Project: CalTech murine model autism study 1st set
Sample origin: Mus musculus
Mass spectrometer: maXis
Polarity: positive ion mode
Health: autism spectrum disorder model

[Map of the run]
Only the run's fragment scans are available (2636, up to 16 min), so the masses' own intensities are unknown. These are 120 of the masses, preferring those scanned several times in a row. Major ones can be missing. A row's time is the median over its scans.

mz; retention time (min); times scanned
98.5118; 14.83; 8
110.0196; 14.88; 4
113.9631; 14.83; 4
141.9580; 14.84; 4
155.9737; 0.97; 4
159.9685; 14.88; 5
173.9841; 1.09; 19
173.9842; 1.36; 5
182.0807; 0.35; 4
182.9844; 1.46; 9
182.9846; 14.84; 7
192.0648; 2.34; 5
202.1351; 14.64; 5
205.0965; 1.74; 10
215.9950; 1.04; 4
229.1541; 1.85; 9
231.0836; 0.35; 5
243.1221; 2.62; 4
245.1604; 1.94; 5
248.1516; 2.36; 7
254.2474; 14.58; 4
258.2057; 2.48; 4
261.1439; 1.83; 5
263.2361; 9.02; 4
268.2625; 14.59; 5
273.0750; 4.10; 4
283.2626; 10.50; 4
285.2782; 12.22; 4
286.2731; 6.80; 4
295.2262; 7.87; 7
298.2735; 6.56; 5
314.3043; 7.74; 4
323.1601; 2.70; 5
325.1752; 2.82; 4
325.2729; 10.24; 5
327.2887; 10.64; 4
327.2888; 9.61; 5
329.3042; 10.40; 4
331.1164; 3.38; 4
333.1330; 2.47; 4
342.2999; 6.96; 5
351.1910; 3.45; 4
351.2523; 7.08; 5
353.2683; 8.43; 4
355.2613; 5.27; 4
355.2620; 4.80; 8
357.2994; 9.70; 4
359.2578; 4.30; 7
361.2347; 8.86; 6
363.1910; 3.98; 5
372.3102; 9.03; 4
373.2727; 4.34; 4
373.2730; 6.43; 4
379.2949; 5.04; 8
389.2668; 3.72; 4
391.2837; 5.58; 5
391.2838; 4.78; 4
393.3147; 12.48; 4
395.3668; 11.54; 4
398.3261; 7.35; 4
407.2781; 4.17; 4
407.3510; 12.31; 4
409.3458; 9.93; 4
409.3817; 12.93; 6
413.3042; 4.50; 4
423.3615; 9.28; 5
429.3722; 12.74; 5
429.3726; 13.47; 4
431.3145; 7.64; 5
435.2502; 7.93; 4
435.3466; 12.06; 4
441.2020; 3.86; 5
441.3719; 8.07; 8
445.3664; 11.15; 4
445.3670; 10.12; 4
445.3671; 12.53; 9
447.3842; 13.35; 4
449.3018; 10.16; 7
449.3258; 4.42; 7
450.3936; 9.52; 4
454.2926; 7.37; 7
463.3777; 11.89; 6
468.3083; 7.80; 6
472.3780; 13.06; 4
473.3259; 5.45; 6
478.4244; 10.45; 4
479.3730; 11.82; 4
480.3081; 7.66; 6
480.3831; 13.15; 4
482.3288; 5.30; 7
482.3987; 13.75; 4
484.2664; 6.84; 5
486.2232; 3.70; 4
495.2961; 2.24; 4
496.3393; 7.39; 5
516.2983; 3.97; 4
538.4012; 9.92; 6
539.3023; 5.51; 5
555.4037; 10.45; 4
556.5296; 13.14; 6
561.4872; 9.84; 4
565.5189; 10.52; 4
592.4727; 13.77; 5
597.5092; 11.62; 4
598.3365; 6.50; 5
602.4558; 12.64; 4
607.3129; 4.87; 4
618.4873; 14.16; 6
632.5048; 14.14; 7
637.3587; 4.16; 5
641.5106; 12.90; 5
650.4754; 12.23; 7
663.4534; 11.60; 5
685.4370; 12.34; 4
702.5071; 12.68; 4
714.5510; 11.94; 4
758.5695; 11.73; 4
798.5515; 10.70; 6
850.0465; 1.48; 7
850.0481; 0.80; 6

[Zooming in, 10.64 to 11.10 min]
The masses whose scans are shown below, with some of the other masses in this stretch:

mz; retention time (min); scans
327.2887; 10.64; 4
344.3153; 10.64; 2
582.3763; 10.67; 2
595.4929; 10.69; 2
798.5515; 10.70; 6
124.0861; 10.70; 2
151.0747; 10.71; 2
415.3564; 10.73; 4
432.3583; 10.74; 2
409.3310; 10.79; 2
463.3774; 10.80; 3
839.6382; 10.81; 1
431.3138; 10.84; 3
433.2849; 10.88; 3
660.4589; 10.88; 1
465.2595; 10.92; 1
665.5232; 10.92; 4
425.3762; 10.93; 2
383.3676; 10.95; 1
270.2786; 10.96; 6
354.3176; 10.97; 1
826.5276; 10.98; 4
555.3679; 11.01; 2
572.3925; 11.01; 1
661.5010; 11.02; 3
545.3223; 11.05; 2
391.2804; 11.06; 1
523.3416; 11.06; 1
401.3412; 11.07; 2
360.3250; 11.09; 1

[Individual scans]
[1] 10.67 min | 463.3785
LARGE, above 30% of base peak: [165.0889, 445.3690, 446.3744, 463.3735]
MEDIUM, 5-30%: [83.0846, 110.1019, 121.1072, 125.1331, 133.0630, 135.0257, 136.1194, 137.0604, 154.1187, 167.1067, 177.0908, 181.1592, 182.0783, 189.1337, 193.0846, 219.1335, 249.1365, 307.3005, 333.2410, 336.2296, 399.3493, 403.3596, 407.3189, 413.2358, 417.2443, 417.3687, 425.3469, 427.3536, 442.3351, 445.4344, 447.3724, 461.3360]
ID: Ion formula probably C29H51O4+.

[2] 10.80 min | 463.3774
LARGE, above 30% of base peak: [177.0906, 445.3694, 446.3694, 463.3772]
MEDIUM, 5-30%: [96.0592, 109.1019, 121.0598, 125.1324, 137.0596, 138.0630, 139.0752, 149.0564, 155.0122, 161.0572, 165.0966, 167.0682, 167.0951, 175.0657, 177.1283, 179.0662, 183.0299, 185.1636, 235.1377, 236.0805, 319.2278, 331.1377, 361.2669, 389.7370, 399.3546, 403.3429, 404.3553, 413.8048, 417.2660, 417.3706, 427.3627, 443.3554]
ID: Ion formula probably C29H51O4+.

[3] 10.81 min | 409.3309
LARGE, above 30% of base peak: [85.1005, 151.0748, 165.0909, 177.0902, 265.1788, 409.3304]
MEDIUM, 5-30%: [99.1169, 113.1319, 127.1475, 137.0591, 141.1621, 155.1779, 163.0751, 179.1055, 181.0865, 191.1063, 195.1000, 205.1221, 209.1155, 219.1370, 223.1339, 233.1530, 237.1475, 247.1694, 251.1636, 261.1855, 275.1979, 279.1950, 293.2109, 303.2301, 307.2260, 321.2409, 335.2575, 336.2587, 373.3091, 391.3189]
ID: The ion is best explained as C25H45O4+.
Fragment ions: m/z 85.1005 C6H13+; m/z 99.1169 C7H15+; m/z 113.1319 C8H17+; m/z 127.1475 C9H19+; m/z 137.0591 C8H9O2+; m/z 151.0748 C9H11O2+; m/z 163.0751 C10H11O2+; m/z 165.0909 C10H13O2+; m/z 177.0902 C11H13O2+; m/z 179.1055 C11H15O2+; m/z 191.1063 C12H15O2+; m/z 195.1000 C11H15O3+; m/z 205.1221 C13H17O2+; m/z 209.1155 C12H17O3+; m/z 219.1370 C14H19O2+; m/z 237.1475 C14H21O3+; m/z 251.1636 C15H23O3+; m/z 265.1788 C16H25O3+; m/z 279.1950 C17H27O3+; m/z 293.2109 C18H29O3+; m/z 307.2260 C19H31O3+; m/z 321.2409 C20H33O3+ (C5H12O lost); m/z 335.2575 C21H35O3+ (C4H10O lost); m/z 373.3091 C25H41O2+ (2 H2O lost); m/z 391.3189 C25H43O3+ (H2O lost); m/z 409.3304 precursor

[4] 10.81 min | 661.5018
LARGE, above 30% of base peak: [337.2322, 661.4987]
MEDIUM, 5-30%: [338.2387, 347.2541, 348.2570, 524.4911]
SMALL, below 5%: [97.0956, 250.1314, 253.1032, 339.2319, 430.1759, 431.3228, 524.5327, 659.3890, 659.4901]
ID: Ion formula probably C38H70NaO7+. Another ion of the same compound would help confirm this. Confidence 0.68.
Fragment ions: m/z 253.1032 C11H18NaO5+; m/z 337.2322 C18H34NaO4+; m/z 339.2319 C23H31O2+; m/z 347.2541 C20H36NaO3+; m/z 661.4987 precursor

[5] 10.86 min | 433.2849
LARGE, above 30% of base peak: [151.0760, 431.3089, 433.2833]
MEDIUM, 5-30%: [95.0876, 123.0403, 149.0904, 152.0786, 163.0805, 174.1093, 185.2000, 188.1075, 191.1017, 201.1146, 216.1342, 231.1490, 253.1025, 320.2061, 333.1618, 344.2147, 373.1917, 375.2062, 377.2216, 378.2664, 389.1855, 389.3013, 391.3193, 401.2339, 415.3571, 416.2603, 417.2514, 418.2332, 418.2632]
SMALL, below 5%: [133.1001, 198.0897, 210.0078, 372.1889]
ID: Ion formula probably C28H37N2O2+. A better scan would help confirm this.

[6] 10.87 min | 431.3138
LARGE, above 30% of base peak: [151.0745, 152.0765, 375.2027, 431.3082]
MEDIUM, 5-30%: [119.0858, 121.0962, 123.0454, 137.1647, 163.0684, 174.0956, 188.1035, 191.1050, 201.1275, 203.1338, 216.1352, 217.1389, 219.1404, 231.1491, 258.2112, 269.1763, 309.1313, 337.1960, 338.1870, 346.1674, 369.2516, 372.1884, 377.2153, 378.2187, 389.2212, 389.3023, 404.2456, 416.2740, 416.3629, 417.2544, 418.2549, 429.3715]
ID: Losses from the precursor: C2H2O to 389.3023. Low-mass fragments fit 121.0962 C4H13N2O2+, 119.0858 C9H11+.

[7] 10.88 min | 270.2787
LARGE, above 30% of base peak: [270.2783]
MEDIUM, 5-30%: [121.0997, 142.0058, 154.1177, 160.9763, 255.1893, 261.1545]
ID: The ion is C17H36NO+. A better scan would help confirm this.

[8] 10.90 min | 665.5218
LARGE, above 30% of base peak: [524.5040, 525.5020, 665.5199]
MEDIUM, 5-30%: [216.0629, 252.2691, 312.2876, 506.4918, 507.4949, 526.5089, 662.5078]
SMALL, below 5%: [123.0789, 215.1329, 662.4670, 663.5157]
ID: C35H74N2O7P+; most likely C35H73N2O7P as [M+H]+. No structure assigned. Confidence 0.92.
Fragment ions: m/z 216.0629 C5H15NO6P+; m/z 312.2876 C19H38NO2+; m/z 506.4918 C33H64NO2+; m/z 524.5040 C33H66NO3+

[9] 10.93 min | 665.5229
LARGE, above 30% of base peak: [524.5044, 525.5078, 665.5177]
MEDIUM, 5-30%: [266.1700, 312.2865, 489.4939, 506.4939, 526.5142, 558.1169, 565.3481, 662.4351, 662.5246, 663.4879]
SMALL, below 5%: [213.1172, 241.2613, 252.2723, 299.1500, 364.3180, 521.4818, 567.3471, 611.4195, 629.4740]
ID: Ion formula probably C35H74N2O7P+. Confidence 0.57.
Fragment ions: m/z 299.1500 C14H24N2O3P+; m/z 506.4939 C33H64NO2+; m/z 524.5044 C33H66NO3+; m/z 665.5177 precursor

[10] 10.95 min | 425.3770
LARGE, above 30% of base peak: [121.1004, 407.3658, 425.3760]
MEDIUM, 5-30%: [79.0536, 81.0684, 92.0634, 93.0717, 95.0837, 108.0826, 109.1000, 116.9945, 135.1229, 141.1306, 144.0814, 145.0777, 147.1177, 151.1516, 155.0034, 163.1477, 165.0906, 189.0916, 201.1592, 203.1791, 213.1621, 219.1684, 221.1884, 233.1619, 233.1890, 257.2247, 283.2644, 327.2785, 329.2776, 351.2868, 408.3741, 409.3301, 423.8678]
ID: The ion is C30H49O+.

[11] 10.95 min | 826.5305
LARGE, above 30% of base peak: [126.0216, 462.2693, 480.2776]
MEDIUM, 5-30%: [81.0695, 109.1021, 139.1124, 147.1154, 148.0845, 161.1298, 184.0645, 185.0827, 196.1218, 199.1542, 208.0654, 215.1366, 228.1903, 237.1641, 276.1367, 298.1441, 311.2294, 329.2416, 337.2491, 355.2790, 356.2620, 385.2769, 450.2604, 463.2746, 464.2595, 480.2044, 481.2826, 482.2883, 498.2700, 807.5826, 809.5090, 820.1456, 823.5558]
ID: Ion formula probably C46H78NNaO8P+. Another ion of the same compound would help confirm this. Confidence 0.56.
Fragment ions: m/z 81.0695 C6H9+; m/z 147.1154 C11H15+; m/z 237.1641 C18H21+; m/z 276.1367 C19H18NO+; m/z 298.1441 C18H20NO3+; m/z 809.5090 C46H75NaO8P+ (NH3 lost)

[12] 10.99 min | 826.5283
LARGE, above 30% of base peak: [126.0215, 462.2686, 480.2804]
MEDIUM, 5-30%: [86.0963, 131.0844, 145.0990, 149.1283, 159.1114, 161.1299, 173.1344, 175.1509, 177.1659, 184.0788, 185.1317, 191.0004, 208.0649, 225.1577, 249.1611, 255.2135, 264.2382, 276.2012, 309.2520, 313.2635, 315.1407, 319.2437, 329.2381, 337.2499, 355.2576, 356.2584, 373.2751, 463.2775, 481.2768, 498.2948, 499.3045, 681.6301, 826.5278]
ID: Low-mass fragments fit 149.1283 C6H17N2O2+, 131.0844 C10H11+, 86.0963 C5H12N+.

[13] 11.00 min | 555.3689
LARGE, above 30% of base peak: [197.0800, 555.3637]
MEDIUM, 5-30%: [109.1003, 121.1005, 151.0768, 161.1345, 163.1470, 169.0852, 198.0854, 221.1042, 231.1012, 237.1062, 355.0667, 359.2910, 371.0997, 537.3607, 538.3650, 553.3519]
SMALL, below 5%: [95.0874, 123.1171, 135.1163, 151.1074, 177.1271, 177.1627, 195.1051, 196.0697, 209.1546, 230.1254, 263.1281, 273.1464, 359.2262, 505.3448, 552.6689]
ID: Low-mass fragments fit 163.1470 C12H19+, 121.1005 C9H13+, 109.1003 C8H13+.

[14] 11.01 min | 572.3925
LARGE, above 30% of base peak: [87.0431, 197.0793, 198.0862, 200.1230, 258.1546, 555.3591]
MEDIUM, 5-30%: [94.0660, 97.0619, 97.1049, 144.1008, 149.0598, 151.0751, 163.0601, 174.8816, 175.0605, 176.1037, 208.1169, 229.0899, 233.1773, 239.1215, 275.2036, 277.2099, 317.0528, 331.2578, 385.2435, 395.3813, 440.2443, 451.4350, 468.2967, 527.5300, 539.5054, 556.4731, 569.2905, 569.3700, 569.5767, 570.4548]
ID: Low-mass fragments fit 87.0431 C4H7O2+.

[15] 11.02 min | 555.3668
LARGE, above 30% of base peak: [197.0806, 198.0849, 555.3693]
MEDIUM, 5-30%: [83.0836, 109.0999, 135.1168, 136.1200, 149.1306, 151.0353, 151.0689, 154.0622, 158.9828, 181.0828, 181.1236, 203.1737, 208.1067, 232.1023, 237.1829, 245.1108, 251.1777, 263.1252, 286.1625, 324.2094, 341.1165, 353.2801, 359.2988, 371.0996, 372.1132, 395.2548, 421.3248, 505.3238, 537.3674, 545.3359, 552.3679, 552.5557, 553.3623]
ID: Low-mass fragments fit 135.1168 C10H15+.

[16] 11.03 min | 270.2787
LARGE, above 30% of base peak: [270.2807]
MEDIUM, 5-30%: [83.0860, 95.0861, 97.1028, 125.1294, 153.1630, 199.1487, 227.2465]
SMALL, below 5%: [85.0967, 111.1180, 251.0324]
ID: Low-mass fragments fit 153.1630 C11H21+, 83.0860 C6H11+.

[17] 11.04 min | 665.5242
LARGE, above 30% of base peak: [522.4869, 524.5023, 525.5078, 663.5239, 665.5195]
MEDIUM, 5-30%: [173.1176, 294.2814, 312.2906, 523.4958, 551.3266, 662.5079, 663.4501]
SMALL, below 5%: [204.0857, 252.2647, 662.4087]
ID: C35H74N2O7P+; most likely C35H73N2O7P as [M+H]+. No structure assigned. A better scan would help confirm this. Confidence 0.76.
Fragment ions: m/z 173.1176 C9H17O3+; m/z 522.4869 C33H64NO3+; m/z 524.5023 C33H66NO3+; m/z 665.5195 precursor

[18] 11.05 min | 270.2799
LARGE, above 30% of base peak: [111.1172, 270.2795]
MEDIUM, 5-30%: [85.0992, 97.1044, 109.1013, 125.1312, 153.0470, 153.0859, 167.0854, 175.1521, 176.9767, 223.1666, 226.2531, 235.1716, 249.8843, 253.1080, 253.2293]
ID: The ion is C17H36NO+. A better scan would help confirm this.

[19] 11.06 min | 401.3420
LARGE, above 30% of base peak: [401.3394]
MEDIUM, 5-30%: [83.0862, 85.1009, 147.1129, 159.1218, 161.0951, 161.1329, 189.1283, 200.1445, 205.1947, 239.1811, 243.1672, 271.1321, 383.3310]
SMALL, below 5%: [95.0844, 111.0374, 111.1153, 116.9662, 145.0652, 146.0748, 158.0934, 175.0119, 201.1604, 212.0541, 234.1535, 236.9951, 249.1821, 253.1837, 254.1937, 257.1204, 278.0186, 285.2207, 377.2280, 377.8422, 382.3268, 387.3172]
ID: Ion formula probably C27H45O2+.

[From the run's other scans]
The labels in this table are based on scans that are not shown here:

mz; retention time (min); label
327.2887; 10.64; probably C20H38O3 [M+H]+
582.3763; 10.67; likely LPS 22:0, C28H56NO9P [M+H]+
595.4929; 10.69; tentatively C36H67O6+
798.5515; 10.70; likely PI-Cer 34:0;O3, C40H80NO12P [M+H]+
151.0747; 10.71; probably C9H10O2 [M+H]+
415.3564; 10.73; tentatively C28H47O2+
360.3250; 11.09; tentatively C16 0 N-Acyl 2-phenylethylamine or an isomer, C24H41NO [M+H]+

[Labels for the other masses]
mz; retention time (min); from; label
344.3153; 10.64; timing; probably [M+NH4]+ of the molecule that gives 327.2887 (C20H38O3)
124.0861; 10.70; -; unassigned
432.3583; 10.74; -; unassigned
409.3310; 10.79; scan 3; C25H45O4+
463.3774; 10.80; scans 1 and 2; tentatively C29H51O4+
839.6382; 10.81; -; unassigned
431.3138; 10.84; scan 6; unassigned
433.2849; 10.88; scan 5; tentatively C28H37N2O2+
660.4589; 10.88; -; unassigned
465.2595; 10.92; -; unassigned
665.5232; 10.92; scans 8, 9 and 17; probably C35H73N2O7P [M+H]+
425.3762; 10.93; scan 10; probably C30H49O+
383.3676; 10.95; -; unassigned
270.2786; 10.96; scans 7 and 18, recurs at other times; probably C17H36NO+ (perhaps background, or a peak's tail)
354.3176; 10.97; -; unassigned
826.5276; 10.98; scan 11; tentatively C46H78NNaO8P+
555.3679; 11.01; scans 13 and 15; unassigned
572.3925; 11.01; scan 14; unassigned
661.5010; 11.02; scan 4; tentatively C38H70NaO7+
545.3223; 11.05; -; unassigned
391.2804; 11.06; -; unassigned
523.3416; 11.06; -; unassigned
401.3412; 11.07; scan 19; tentatively C27H45O2+

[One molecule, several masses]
- At 10.64 min, 2 masses probably come from one molecule, C20H38O3: 327.2887 [M+H]+ and 344.3153 [M+NH4]+.